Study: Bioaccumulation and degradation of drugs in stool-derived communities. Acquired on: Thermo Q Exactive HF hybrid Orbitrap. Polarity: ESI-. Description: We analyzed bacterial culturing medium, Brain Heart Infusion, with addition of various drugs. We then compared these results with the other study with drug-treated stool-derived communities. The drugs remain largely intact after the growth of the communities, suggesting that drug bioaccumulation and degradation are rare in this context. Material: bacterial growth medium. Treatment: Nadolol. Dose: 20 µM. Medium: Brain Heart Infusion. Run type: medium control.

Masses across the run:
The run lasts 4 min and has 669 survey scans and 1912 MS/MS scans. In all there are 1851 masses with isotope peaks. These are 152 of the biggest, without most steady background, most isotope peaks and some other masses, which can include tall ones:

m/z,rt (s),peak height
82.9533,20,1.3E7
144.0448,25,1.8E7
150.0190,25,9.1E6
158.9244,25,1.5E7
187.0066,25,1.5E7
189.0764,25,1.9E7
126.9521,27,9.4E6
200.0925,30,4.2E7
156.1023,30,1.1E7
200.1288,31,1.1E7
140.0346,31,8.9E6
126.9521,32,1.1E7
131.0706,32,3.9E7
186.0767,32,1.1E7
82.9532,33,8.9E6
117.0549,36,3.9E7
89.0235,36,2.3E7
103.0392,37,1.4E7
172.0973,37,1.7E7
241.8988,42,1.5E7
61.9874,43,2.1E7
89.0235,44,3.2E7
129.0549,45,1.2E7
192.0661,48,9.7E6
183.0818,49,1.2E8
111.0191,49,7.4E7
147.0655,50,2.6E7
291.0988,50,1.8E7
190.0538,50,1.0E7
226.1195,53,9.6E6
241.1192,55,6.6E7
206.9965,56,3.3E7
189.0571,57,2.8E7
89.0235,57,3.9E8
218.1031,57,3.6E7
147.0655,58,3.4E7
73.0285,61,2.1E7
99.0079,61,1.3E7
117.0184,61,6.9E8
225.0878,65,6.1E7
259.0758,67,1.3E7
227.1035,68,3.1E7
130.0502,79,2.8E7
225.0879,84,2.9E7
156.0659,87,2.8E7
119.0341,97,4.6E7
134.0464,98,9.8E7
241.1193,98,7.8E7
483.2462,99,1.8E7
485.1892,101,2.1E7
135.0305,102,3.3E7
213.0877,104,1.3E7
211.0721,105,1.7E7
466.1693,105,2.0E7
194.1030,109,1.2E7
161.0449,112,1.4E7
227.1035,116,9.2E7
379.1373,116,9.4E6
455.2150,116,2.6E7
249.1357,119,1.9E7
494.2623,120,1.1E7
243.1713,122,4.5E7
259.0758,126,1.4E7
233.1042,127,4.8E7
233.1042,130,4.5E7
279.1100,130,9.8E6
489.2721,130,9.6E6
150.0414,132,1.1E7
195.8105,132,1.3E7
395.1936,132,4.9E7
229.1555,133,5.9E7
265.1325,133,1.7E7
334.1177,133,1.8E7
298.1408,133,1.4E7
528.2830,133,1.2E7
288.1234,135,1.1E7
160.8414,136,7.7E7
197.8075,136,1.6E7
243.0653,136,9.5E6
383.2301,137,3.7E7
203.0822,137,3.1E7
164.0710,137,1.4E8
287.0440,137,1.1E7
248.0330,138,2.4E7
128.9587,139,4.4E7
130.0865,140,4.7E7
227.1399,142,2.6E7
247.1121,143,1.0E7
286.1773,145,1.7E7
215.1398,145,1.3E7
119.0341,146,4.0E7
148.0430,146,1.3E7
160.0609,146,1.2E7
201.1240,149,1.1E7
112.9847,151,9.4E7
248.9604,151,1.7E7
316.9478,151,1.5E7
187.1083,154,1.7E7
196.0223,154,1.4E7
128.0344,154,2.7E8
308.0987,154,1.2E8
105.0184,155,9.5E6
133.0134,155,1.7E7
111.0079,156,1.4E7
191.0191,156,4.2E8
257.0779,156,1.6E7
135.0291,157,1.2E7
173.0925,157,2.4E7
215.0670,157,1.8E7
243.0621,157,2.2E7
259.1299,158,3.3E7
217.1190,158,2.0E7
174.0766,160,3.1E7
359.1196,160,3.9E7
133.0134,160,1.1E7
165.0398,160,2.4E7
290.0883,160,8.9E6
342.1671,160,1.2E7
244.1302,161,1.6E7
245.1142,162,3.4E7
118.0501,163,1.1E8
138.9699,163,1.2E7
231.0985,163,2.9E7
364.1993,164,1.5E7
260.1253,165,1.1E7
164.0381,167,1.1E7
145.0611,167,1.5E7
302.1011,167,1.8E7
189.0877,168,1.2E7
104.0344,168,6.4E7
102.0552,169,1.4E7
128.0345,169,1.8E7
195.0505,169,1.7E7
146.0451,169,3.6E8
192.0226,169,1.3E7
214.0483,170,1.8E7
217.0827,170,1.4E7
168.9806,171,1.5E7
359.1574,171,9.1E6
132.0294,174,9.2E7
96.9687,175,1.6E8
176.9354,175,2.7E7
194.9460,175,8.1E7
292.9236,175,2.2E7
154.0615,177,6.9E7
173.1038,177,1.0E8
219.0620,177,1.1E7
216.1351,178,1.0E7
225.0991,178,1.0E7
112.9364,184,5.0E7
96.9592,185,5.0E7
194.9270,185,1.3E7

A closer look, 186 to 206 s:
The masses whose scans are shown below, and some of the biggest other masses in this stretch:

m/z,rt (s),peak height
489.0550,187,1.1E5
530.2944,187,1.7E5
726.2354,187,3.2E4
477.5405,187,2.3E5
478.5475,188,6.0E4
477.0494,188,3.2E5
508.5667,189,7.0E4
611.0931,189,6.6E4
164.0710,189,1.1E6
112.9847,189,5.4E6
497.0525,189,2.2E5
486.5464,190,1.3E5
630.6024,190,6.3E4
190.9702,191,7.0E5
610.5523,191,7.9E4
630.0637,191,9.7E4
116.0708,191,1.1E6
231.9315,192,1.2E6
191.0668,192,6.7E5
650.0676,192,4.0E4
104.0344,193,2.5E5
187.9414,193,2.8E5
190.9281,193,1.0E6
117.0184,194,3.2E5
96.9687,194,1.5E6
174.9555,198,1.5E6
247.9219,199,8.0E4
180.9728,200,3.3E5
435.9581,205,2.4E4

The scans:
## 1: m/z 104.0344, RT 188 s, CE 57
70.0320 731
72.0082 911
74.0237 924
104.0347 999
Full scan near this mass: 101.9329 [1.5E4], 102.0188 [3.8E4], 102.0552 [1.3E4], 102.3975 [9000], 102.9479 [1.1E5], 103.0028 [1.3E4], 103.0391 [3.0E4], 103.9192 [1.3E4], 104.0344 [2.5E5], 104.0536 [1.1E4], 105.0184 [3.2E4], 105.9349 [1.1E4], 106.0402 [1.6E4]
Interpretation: Ion C3H6NO3-, likely [M-H]- of C3H7NO3; structure open. Confidence 0.80.
Ranked candidates for C3H7NO3 [M-H]-: SERINE, NC(CO)C(=O)O (0.48); 2,3-dihydroxypropanamide, NC(=O)C(O)CO (0.09); something else (0.43)
Assigned peaks: 104.0347 C3H6NO3- precursor; 74.0237 C2H4NO2- (loss of CH2O); 72.0082 C2H2NO2- (loss of CH4O)

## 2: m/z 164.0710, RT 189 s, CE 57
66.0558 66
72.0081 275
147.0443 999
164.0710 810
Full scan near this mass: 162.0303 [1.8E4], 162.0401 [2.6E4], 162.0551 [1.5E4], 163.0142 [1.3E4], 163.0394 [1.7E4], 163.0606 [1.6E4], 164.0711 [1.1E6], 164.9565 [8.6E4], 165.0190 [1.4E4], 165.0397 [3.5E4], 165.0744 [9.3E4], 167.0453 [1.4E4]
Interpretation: Ion C9H10NO2-, likely [M-H]- of C9H11NO2; structure open. Confidence 0.84.
Ranked candidates for C9H11NO2 [M-H]-: Phenylalanine, NC(Cc1ccccc1)C(=O)O (0.30); something else (0.70)
Assigned peaks: 164.0710 C9H10NO2- precursor; 147.0443 C9H7O2- (loss of NH3); 72.0081 C2H2NO2- (loss of C7H8)

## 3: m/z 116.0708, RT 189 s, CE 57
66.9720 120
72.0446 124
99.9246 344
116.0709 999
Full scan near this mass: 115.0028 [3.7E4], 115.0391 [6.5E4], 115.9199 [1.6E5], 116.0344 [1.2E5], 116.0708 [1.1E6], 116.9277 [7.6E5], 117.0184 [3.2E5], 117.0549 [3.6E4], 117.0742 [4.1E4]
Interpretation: Ion formula C5H10NO2-; adduct and structure open. A better scan would help confirm this.

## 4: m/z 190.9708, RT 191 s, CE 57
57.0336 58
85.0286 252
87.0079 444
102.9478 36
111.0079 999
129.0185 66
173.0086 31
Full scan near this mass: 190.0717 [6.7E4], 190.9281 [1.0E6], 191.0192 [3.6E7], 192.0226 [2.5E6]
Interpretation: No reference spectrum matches. Formula: undetermined. The spectrum may be mixed.

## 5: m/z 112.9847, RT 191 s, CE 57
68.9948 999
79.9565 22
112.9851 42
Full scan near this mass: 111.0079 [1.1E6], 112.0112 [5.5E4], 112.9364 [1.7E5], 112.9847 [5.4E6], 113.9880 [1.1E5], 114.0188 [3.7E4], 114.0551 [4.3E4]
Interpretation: [M-H]- of C2HF3O2; best candidate, uncertain: Trifluoroacetic acid, O=C(O)C(F)(F)F. Confidence 0.60.
Ranked candidates for C2HF3O2 [M-H]-: Trifluoroacetic acid, O=C(O)C(F)(F)F (0.60); something else (0.40)
Assigned peaks: 112.9851 C2F3O2- precursor; 68.9948 CF3- (loss of CO2)

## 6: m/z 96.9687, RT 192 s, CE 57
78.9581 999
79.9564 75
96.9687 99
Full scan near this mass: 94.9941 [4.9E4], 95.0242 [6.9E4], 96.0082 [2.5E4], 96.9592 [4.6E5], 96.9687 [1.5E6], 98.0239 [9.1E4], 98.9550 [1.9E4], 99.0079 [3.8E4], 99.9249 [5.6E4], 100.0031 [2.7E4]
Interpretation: Ion formula probably CH2ClO3-. A better scan would help confirm this. Confidence 0.79.
Assigned peaks: 96.9687 CH2ClO3- precursor; 78.9581 CClO2- (loss of H2O)

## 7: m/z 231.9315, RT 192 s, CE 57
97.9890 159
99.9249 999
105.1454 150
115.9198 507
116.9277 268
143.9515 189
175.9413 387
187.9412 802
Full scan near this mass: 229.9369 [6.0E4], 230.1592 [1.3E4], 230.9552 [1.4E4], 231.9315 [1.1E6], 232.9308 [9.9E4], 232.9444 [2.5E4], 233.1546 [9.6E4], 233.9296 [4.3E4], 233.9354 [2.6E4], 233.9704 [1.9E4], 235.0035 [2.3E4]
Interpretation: Likely inorganic or metal-containing ion. Confidence 0.80.

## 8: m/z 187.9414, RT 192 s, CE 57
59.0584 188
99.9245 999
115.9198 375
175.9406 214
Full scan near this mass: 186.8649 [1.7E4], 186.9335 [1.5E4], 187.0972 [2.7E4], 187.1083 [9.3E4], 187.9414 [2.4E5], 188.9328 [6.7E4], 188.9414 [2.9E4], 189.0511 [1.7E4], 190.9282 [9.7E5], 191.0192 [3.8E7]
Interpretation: Likely inorganic or metal-containing ion. Confidence 0.80.

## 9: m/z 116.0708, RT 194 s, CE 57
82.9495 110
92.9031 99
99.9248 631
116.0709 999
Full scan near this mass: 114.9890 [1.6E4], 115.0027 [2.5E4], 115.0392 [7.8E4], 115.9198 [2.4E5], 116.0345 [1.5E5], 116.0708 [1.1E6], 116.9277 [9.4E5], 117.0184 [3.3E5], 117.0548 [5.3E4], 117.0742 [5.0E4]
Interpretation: Ion formula probably C5H10NO2-.

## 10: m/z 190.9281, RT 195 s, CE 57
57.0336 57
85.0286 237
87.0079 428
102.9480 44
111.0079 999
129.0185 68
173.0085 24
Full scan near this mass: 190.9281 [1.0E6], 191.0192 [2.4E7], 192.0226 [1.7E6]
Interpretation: Likely inorganic or metal-containing ion. A better scan would help confirm this. Confidence 0.78. The spectrum may be mixed.

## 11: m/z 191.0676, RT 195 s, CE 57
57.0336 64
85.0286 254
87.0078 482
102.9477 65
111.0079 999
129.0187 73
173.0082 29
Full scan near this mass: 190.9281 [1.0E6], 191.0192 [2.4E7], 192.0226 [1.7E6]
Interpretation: Ion formula probably C6H11N2O5-. Confidence 0.80. The spectrum may be mixed.
Assigned peaks: 129.0187 C5H5O4- (loss of CH6N2O); 111.0079 C5H3O3-; 87.0078 C3H3O3-; 85.0286 C4H5O2-; 57.0336 C3H5O-

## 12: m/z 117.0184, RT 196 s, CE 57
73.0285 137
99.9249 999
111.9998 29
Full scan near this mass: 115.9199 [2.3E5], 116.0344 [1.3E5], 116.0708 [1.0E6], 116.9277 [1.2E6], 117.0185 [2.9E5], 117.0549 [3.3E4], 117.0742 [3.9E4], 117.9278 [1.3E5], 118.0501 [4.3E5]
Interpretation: Ion formula probably C4H5O4-. The spectrum may be mixed.

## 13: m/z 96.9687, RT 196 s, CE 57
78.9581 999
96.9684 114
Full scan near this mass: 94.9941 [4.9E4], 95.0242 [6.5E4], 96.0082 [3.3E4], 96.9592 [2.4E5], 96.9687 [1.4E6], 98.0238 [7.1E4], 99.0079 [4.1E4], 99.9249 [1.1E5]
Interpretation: Ion formula probably CH2ClO3-. A better scan would help confirm this. Confidence 0.79.
Assigned peaks: 96.9684 CH2ClO3- precursor; 78.9581 CClO2- (loss of H2O)

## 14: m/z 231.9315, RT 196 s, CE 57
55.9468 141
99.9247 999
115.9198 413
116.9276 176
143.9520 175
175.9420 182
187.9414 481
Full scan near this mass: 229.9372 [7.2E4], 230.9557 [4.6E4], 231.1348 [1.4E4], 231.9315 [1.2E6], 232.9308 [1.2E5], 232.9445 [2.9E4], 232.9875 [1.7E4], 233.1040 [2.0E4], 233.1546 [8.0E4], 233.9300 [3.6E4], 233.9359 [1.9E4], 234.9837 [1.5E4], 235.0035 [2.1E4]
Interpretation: Likely inorganic or metal-containing ion. Confidence 0.80.

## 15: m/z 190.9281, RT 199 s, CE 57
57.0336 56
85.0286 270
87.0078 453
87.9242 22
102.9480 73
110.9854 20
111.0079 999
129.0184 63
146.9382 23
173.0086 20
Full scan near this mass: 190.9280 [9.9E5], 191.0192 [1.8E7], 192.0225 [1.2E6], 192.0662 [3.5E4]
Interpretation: Likely inorganic or metal-containing ion. A better scan would help confirm this. Confidence 0.78. The spectrum may be mixed.

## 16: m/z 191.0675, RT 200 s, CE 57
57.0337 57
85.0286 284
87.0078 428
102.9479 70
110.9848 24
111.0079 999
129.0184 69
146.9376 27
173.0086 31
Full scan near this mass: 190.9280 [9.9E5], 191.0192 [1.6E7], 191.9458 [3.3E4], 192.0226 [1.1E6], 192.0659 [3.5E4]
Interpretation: Ion formula probably C6H11N2O5-. Confidence 0.80. The spectrum may be mixed.
Assigned peaks: 129.0184 C5H5O4- (loss of CH6N2O); 111.0079 C5H3O3-; 87.0078 C3H3O3-; 85.0286 C4H5O2-; 57.0337 C3H5O-

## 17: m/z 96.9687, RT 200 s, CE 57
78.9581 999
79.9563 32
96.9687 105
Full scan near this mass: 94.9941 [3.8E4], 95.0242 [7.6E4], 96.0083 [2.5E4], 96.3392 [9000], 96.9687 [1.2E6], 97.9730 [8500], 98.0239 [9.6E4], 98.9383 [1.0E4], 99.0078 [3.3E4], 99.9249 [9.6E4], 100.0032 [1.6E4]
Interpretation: Ion formula probably CH2ClO3-. A better scan would help confirm this. Confidence 0.79.
Assigned peaks: 96.9687 CH2ClO3- precursor; 78.9581 CClO2- (loss of H2O)

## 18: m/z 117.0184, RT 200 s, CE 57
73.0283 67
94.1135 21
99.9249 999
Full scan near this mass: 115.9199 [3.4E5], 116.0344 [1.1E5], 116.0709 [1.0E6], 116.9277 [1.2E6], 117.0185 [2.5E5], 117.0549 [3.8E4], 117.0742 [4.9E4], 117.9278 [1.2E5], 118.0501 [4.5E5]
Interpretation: Ion formula probably C4H5O4-. The spectrum may be mixed.

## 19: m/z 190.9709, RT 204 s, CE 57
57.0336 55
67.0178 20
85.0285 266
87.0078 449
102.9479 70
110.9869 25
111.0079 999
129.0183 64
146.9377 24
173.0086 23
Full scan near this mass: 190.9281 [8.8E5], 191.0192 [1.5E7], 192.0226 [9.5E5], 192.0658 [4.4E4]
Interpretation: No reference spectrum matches. Formula: undetermined. The spectrum may be mixed.

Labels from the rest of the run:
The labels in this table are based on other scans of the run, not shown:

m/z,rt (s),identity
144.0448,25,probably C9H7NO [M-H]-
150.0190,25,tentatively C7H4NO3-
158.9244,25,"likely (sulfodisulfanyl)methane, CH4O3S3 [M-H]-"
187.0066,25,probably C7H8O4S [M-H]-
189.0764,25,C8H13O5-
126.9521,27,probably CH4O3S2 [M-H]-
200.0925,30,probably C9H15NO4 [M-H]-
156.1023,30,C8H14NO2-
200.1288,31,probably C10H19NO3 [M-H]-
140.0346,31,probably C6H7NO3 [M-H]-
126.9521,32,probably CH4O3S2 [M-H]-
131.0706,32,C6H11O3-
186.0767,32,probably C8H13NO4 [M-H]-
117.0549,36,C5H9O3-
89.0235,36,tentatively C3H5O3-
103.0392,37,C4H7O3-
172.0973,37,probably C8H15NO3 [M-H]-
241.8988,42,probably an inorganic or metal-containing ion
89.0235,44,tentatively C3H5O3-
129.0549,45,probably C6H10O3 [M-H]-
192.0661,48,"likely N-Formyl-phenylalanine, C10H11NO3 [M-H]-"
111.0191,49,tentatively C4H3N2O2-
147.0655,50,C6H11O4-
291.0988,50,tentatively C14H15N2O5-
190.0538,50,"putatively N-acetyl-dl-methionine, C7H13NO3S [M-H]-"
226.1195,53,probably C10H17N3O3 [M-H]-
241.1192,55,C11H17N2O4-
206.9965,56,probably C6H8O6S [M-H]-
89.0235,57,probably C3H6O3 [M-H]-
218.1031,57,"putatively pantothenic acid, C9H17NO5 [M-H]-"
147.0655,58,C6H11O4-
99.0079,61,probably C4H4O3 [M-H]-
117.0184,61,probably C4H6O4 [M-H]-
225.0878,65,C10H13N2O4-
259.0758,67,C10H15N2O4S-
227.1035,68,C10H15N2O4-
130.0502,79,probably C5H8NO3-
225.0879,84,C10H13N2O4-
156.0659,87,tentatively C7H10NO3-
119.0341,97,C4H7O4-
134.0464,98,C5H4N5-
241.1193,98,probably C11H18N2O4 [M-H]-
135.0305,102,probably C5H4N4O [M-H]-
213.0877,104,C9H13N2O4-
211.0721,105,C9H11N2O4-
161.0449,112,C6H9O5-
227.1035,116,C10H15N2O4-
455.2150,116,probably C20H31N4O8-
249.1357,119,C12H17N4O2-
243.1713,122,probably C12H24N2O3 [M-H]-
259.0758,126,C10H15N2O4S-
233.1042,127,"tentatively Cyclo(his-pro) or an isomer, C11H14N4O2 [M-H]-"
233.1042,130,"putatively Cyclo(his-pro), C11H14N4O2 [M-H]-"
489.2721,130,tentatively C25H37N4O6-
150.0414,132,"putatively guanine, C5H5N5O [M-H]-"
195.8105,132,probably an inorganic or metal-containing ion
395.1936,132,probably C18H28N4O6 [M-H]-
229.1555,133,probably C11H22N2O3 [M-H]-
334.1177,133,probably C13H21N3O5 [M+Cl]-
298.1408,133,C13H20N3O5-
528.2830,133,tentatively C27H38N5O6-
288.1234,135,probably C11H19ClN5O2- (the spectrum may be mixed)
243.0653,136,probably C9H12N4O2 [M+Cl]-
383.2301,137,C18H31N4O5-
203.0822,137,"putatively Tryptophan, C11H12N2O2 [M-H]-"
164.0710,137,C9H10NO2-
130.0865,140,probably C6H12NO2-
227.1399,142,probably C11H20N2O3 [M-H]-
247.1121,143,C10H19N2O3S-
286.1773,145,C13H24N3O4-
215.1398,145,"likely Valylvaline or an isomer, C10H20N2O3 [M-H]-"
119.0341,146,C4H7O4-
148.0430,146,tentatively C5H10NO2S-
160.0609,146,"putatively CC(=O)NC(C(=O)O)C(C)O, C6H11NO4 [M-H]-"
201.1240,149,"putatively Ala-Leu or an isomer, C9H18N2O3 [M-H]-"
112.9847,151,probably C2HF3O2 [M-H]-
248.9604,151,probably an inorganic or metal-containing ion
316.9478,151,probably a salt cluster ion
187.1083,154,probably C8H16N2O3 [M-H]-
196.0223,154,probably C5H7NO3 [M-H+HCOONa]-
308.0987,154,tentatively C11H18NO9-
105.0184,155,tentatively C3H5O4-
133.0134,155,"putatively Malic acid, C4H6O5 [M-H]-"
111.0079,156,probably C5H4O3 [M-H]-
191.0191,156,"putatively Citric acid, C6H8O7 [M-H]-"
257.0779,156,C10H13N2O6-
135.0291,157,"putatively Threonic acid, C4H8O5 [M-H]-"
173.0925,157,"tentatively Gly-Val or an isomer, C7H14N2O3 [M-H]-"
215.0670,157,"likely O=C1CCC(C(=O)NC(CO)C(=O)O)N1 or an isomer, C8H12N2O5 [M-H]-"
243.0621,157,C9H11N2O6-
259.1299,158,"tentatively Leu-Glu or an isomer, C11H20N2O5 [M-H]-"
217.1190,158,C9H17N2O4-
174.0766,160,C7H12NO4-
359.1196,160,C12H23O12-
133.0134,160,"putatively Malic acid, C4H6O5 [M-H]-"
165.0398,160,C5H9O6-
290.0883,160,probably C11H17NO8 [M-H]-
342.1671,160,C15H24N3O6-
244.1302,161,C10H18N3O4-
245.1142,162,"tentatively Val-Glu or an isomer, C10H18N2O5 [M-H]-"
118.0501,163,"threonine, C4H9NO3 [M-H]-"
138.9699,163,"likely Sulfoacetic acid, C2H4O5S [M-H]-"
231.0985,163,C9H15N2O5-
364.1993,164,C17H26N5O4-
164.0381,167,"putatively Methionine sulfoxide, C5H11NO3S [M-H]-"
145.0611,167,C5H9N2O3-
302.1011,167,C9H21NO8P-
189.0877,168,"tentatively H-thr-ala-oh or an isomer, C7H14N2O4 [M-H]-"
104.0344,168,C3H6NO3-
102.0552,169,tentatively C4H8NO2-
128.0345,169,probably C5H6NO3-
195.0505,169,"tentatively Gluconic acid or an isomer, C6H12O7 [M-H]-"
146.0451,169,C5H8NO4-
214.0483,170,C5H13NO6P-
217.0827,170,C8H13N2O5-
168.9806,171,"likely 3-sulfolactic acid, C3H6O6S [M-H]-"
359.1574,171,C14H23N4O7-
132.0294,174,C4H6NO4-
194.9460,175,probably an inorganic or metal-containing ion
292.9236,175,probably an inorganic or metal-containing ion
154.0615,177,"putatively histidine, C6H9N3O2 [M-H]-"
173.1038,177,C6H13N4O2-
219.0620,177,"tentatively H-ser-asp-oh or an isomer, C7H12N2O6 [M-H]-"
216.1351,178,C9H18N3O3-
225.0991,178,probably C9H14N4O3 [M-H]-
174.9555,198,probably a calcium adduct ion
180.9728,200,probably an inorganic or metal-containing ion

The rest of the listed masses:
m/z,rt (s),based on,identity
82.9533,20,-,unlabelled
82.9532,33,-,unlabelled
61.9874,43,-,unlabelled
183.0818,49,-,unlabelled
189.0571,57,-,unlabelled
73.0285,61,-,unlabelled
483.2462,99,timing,probably [2M-H]- of the molecule that gives 241.1193 (C11H18N2O4)
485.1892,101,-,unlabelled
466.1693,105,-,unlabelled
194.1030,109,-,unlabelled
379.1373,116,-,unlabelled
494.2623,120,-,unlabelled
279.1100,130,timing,probably [M+HCOO]- of the molecule that gives 233.1042 (putatively Cyclo(his-pro))
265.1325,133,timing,probably [M+Cl]- of the molecule that gives 229.1555 (C11H22N2O3)
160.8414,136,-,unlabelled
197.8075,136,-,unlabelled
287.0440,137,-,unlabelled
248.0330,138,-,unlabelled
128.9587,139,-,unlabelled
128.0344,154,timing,probably [M-H]- of the molecule that gives 196.0223 (C5H7NO3)
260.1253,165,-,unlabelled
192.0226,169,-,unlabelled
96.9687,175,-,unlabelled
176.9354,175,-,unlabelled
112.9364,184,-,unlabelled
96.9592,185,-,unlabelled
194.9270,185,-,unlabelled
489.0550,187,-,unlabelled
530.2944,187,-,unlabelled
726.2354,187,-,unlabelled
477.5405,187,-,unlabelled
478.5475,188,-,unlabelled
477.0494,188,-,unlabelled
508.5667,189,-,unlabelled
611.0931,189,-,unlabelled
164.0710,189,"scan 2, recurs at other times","probably C9H11NO2 [M-H]- (perhaps background, or a peak's tail)"
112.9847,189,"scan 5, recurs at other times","tentatively Trifluoroacetic acid, C2HF3O2 [M-H]-, usually a lab contaminant (perhaps background, or a peak's tail)"
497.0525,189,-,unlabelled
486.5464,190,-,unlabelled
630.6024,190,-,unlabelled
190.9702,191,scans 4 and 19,unlabelled
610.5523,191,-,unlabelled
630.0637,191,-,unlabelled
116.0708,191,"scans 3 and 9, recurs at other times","probably C5H10NO2- (perhaps background, or a peak's tail)"
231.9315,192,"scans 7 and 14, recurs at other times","probably an inorganic or metal-containing ion (perhaps background, or a peak's tail)"
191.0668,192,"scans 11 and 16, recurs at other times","tentatively C6H11N2O5- (the spectrum may be mixed) (perhaps background, or a peak's tail)"
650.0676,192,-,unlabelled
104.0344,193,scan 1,probably C3H7NO3 [M-H]-
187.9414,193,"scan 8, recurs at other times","probably an inorganic or metal-containing ion (perhaps background, or a peak's tail)"
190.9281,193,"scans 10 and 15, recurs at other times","probably an inorganic or metal-containing ion (perhaps background, or a peak's tail)"
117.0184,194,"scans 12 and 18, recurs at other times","tentatively C4H5O4- (the spectrum may be mixed) (perhaps background, or a peak's tail)"
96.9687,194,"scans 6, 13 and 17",tentatively CH2ClO3-
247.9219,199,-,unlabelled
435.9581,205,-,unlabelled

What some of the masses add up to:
- At 98 s, 2 masses probably come from one molecule, C11H18N2O4: 241.1193 [M-H]- and 483.2462 [2M-H]-.
- At 130 s, 2 masses probably come from one molecule, putatively Cyclo(his-pro) (C11H14N4O2): 233.1042 [M-H]- and 279.1100 [M+HCOO]-.
- At 133 s, 2 masses probably come from one molecule, C11H22N2O3: 229.1555 [M-H]- and 265.1325 [M+Cl]-.
- At 154 s, 2 masses probably come from one molecule, C5H7NO3: 196.0223 [M-H+HCOONa]- and 128.0344 [M-H]-.